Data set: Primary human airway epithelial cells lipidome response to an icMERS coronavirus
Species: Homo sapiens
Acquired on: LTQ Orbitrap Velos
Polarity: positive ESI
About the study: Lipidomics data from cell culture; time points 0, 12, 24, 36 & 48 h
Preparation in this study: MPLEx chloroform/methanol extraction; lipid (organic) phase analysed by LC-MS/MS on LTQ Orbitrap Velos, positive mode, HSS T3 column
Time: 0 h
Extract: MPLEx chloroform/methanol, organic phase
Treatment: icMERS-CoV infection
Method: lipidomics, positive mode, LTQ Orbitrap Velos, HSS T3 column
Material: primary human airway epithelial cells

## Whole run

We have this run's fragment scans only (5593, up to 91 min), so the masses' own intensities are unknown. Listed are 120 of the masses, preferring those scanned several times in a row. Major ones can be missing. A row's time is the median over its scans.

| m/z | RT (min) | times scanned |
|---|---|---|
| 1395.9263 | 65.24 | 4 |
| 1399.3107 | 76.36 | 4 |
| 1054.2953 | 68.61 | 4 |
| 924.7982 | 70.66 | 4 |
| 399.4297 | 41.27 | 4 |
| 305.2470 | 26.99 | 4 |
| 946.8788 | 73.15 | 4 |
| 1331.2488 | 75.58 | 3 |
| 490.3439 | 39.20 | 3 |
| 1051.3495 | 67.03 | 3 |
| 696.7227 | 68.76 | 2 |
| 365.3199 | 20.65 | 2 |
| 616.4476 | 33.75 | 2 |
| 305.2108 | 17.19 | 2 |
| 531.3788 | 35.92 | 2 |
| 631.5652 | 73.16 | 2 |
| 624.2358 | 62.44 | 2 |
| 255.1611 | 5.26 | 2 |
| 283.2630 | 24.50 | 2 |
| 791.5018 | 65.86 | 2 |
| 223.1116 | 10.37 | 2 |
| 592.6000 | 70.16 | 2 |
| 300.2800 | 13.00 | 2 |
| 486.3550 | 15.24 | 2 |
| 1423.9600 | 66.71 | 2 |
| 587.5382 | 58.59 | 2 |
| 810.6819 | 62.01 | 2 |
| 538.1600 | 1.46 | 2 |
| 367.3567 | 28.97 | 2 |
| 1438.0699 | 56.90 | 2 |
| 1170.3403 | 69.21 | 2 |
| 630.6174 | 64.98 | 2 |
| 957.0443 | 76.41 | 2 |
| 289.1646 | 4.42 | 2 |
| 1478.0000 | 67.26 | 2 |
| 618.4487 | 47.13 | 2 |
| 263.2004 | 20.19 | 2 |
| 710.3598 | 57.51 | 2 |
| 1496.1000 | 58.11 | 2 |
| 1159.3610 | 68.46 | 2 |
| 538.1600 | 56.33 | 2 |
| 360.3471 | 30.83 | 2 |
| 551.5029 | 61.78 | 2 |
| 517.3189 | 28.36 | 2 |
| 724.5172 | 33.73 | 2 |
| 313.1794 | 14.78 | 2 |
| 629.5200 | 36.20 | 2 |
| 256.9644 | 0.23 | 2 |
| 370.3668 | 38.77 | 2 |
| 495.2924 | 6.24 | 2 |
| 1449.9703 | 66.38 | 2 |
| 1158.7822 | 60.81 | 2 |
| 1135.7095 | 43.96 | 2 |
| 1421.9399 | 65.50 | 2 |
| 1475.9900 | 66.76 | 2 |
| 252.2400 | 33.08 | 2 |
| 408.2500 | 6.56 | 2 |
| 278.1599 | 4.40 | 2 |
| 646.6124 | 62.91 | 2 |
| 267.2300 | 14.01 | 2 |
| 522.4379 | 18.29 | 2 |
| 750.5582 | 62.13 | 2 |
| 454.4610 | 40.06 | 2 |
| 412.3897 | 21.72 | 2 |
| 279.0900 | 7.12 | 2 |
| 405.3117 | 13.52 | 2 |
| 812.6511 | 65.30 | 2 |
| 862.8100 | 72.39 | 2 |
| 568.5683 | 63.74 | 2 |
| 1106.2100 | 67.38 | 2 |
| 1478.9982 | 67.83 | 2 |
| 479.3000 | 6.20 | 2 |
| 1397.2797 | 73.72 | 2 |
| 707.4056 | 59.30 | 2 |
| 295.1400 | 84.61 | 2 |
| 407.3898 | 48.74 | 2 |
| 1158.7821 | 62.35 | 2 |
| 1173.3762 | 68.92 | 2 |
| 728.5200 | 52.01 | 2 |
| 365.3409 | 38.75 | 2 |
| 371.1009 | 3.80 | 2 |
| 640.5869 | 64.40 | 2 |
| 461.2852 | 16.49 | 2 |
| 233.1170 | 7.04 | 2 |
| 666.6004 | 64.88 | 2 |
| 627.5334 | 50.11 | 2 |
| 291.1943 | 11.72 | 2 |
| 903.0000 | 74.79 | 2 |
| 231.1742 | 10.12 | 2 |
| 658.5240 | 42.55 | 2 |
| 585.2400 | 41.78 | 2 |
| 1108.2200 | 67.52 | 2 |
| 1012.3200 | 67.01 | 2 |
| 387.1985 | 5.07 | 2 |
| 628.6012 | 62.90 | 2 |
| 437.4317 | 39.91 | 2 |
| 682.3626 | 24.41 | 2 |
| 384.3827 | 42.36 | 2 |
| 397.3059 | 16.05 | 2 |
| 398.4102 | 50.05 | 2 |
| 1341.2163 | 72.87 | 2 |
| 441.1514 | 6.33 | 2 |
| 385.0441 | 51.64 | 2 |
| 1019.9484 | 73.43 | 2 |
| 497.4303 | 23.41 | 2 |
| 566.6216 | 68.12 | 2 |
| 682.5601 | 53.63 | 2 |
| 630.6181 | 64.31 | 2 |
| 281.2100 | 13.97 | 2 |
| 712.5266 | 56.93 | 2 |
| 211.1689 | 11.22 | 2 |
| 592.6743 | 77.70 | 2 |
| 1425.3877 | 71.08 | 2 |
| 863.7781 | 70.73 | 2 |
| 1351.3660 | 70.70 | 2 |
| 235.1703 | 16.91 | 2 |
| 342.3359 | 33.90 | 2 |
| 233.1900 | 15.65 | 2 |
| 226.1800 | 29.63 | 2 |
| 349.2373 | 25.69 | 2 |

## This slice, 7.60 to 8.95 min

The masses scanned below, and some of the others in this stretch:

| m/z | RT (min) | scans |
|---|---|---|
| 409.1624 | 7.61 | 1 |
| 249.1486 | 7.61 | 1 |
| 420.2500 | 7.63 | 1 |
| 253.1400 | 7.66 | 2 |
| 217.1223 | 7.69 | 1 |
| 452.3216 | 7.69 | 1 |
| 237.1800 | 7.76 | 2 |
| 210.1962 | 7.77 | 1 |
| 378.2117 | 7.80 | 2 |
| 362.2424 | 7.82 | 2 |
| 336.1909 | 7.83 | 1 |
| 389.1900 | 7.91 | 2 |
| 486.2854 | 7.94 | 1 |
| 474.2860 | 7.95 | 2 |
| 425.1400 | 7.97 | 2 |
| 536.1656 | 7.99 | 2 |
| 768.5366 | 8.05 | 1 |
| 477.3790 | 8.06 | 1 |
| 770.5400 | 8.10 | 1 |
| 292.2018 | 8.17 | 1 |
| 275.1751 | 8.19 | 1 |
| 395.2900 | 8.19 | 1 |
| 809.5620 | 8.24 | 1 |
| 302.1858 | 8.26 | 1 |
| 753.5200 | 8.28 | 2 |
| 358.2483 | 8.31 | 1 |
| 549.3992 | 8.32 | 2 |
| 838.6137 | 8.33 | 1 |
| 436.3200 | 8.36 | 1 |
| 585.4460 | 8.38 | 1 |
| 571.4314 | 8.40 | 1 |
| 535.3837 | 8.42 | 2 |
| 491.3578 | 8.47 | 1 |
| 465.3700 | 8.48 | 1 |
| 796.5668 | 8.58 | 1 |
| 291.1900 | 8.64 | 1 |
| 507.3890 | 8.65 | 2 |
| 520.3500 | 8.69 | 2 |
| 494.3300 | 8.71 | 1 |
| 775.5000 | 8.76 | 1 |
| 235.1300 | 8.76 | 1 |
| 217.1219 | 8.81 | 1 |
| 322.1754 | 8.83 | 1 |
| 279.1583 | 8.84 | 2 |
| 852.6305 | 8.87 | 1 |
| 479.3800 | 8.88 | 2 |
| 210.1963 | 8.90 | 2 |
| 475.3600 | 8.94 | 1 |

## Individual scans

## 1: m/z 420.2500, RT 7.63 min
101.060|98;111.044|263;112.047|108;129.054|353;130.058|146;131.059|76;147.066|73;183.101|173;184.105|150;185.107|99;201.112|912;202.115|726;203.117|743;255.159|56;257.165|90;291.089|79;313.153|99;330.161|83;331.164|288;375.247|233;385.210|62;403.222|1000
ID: Small ions: 129.054 C6H9O3+, 111.044 C6H7O2+, 101.060 C5H9O2+. Candidate ion formulas, none certain: C22H34N3O5+ 0.23. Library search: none.

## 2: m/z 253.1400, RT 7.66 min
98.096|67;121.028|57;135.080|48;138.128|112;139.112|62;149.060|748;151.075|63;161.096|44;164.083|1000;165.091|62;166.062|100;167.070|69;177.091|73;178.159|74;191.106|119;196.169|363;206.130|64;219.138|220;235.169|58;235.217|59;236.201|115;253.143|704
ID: Small ions: 139.112 C9H15O+. No formula scored well. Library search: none.

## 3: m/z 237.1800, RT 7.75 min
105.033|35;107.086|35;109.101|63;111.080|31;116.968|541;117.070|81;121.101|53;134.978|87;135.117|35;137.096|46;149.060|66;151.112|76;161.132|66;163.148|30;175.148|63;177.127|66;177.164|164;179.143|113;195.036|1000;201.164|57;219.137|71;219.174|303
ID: No formula scored well. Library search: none.

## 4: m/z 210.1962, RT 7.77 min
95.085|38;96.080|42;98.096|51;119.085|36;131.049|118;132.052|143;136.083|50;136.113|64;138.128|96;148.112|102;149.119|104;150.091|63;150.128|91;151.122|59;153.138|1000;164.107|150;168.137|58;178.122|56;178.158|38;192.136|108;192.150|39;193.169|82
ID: C12H24N3+; most likely C12H23N3 as [M+H]+. No structure assigned. (p = 0.80).
Peak assignments:
- 96.080: C6H10N+
- 98.096: C6H12N+
- 136.113: C9H14N+ loss of C3H10N2
- 138.128: C9H16N+ loss of C3H8N2
- 149.119: C10H15N+•
- 150.128: C10H16N+ loss of C2H8N2
- 151.122: C9H15N2+ loss of C3H9N
- 153.138: C9H17N2+ loss of C3H7N
- 193.169: C12H21N2+ loss of NH3

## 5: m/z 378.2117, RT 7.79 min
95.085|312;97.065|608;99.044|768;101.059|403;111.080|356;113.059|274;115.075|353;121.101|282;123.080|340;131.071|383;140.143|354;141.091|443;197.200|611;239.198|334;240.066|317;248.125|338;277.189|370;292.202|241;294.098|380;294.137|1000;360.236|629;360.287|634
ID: Small ions: 141.091 C8H13O2+, 140.143 C9H18N+, 131.071 C6H11O3+, 121.101 C9H13+, 111.080 C7H11O+, 101.059 C5H9O2+, 99.044 C5H7O2+, 97.065 C6H9O+, 95.085 C7H11+. No formula scored well. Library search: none.

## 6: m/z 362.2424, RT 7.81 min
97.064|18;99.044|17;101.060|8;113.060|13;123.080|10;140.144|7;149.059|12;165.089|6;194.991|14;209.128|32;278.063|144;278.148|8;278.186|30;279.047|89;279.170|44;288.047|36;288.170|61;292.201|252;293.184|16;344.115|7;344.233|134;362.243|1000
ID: Best ion formula, uncertain: C20H32N3O3+. (p = 0.64).
Peak assignments:
- 97.064: C6H9O+
- 99.044: C5H7O2+
- 113.060: C6H9O2+
- 149.059: C9H9O2+
- 209.128: C11H17N2O2+
- 278.186: C15H24N3O2+ loss of C5H8O
- 279.170: C15H23N2O3+ loss of C5H9N
- 288.170: C16H22N3O2+ loss of C4H10O
- 292.201: C16H26N3O2+ loss of C4H6O
- 344.233: C20H30N3O2+ loss of H2O
- 362.243: C20H32N3O3+ (precursor)

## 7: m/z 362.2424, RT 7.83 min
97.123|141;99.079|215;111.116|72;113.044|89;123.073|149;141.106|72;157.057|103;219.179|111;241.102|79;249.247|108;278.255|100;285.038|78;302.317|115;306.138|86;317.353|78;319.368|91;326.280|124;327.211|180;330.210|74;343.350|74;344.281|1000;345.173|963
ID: No formula scored well. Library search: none.

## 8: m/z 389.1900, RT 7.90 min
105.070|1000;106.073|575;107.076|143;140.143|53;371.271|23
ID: Small ions: 140.143 C9H18N+, 105.070 C8H9+. No formula scored well. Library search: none.

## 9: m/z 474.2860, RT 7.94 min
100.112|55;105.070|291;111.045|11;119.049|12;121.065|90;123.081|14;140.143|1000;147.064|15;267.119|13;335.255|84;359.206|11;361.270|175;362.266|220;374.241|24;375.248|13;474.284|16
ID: Small ions: 140.143 C9H18N+, 121.065 C8H9O+, 105.070 C8H9+, 100.112 C6H14N+. No formula scored well. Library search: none.

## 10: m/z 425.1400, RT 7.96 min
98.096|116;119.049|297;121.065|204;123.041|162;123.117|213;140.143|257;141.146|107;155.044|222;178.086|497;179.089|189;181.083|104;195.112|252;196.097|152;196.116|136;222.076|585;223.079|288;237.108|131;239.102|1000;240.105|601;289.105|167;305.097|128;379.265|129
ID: Small ions: 155.044 C6H7N2O3+, 140.143 C9H18N+, 123.117 C9H15+, 121.065 C8H9O+, 98.096 C6H12N+. No formula scored well. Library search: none.

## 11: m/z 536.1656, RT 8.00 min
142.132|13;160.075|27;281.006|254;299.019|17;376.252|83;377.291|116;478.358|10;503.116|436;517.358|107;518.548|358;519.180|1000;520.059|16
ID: Reads as siloxane background ion. This scan alone may not settle the call. (p = 0.93)

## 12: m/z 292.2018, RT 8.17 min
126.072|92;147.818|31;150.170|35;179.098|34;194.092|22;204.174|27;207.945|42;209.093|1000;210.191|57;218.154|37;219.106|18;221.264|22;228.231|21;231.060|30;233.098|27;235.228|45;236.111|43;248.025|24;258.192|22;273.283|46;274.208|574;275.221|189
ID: Composition C16H26N3O2+; not identified further. This scan alone may not settle the call. Much of the strong signal is not assigned to this ion.

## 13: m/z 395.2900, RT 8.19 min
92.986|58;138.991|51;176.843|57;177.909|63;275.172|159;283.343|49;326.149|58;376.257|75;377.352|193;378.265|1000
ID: Best ion formula, uncertain: C22H39N2O4+. (p = 0.74).
Peak assignments:
- 378.265: C22H36NO4+ loss of NH3

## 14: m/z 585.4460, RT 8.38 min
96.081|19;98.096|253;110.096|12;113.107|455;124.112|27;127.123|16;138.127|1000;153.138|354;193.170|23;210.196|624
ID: Small ions: 153.138 C9H17N2+, 138.127 C9H16N+, 113.107 C6H13N2+, 98.096 C6H12N+. No formula scored well. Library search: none.

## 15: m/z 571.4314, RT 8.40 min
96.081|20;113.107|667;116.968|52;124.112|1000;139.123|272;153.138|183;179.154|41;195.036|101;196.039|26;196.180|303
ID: Small ions: 153.138 C9H17N2+, 139.123 C8H15N2+, 124.112 C8H14N+, 113.107 C6H13N2+. No formula scored well. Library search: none.

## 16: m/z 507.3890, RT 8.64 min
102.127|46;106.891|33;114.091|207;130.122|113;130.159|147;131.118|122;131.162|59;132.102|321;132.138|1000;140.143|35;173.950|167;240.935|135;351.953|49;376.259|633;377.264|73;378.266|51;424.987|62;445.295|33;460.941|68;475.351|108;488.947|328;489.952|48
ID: Small ions: 132.138 C7H18NO+, 132.102 C6H14NO2+, 131.118 C6H15N2O+, 130.159 C8H20N+, 130.122 C7H16NO+, 114.091 C6H12NO+. No formula scored well. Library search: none.

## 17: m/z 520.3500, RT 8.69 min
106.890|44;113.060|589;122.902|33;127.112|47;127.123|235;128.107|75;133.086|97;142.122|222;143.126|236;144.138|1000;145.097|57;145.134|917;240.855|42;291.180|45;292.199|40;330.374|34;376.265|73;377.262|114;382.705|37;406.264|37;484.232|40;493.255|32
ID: Small ions: 145.134 C7H17N2O+, 145.097 C6H13N2O2+, 133.086 C6H13O3+, 128.107 C7H14NO+, 127.123 C7H15N2+, 113.060 C6H9O2+. No formula scored well. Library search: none.

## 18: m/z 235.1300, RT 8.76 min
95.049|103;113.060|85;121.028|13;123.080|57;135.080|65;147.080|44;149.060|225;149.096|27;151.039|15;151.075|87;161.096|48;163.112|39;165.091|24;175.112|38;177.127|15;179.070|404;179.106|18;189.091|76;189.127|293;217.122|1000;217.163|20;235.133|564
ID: C14H19O3+; most likely C14H18O3 as [M+H]+. No structure assigned. (p = 0.83).
Peak assignments:
- 95.049: C6H7O+
- 113.060: C6H9O2+
- 123.080: C8H11O+
- 135.080: C9H11O+
- 147.080: C10H11O+ loss of C4H8O2
- 149.060: C9H9O2+ loss of C5H10O
- 151.075: C9H11O2+ loss of C5H8O
- 161.096: C11H13O+ loss of C3H6O2
- 179.070: C10H11O3+ loss of C4H8
- 189.091: C12H13O2+ loss of C2H6O
- 189.127: C13H17O+ loss of CH2O2
- 217.122: C14H17O2+ loss of H2O
- 235.133: C14H19O3+ (precursor)

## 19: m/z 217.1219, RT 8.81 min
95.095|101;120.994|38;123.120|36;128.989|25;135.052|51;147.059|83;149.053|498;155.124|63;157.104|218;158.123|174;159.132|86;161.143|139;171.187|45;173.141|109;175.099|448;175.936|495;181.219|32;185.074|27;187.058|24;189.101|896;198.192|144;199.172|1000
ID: Best ion formula, uncertain: C14H17O2+. Another ion of the same compound would help confirm this. Much of the strong signal is not assigned to this ion.

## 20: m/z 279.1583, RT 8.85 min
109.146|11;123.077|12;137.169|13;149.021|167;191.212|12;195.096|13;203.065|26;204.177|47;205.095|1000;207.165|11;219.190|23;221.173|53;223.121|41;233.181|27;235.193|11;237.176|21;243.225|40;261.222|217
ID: Composition C16H23O4+; not identified further. This scan alone may not settle the call. Much of the strong signal is not assigned to this ion.

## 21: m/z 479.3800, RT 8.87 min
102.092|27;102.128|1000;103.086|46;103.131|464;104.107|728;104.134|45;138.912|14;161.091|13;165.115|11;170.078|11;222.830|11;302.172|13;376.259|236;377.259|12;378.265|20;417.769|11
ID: Small ions: 104.107 C5H14NO+, 102.128 C6H16N+. Often a marker: 104.107 (choline); isomers are possible. No formula scored well. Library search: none.

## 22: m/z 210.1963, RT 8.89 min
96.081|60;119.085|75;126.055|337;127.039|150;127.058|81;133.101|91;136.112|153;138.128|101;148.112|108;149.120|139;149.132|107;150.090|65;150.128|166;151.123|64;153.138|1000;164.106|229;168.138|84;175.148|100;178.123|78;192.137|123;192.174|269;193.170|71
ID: C12H24N3+; most likely C12H23N3 as [M+H]+. No structure assigned. (p = 0.76).
Ranked candidates for C12H23N3 [M+H]+:
- CC12CN3CC(C)(CN(C1)C3(C)C)C2N: 18%
- something else: 82%
Peak assignments:
- 96.081: C6H10N+
- 136.112: C9H14N+ loss of C3H10N2
- 138.128: C9H16N+ loss of C3H8N2
- 149.120: C10H15N+•
- 149.132: C11H17+ loss of CH7N3
- 150.128: C10H16N+ loss of C2H8N2
- 151.123: C9H15N2+ loss of C3H9N
- 153.138: C9H17N2+ loss of C3H7N
- 193.170: C12H21N2+ loss of NH3

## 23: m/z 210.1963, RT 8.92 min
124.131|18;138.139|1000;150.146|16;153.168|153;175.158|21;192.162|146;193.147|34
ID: Best ion formula, uncertain: C12H24N3+. This scan alone may not settle the call.

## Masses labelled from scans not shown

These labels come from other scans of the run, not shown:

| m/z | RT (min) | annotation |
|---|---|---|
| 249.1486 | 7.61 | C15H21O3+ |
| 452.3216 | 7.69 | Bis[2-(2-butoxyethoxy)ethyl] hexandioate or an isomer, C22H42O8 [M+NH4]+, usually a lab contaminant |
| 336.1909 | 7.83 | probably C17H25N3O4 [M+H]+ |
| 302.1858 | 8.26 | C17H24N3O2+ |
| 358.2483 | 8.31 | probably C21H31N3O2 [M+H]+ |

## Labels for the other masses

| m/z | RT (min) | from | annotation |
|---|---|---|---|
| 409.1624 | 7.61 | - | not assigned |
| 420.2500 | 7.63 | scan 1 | not assigned |
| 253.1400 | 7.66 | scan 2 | not assigned |
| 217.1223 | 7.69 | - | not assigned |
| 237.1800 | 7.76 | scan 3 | not assigned |
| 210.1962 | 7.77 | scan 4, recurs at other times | probably C12H23N3 [M+H]+ (perhaps background, or a peak's tail) |
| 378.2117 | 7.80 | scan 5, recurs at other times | not assigned (perhaps background, or a peak's tail) |
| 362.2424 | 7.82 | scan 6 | tentatively C20H32N3O3+ |
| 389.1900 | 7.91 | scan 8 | not assigned |
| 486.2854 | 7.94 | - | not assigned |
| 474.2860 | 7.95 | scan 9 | not assigned |
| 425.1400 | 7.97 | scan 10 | not assigned |
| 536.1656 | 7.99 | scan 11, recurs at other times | probably a siloxane background ion (perhaps background, or a peak's tail) |
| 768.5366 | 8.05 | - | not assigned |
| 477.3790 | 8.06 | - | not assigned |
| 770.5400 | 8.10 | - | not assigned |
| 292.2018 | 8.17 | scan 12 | probably C16H26N3O2+ (the spectrum may be mixed) |
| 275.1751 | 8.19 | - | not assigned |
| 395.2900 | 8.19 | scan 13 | tentatively C22H39N2O4+ |
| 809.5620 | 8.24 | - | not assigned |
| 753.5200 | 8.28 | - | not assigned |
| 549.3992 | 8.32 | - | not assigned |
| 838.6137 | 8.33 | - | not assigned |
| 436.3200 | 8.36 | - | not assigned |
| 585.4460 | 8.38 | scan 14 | not assigned |
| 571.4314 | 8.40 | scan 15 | not assigned |
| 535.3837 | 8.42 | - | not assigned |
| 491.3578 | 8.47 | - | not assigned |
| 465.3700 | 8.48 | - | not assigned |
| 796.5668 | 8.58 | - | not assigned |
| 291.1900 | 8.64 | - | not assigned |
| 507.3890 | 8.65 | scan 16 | not assigned |
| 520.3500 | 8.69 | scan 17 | not assigned |
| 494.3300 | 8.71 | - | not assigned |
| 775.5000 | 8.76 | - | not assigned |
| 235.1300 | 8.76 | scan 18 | probably C14H18O3 [M+H]+ |
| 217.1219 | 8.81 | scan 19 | tentatively C14H17O2+ (the spectrum may be mixed) |
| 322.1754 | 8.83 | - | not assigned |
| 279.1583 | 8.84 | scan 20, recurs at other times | probably C16H23O4+ (the spectrum may be mixed) (perhaps background, or a peak's tail) |
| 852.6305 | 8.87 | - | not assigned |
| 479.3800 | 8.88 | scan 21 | not assigned |
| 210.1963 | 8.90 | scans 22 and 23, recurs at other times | probably C12H23N3 [M+H]+ (perhaps background, or a peak's tail) |
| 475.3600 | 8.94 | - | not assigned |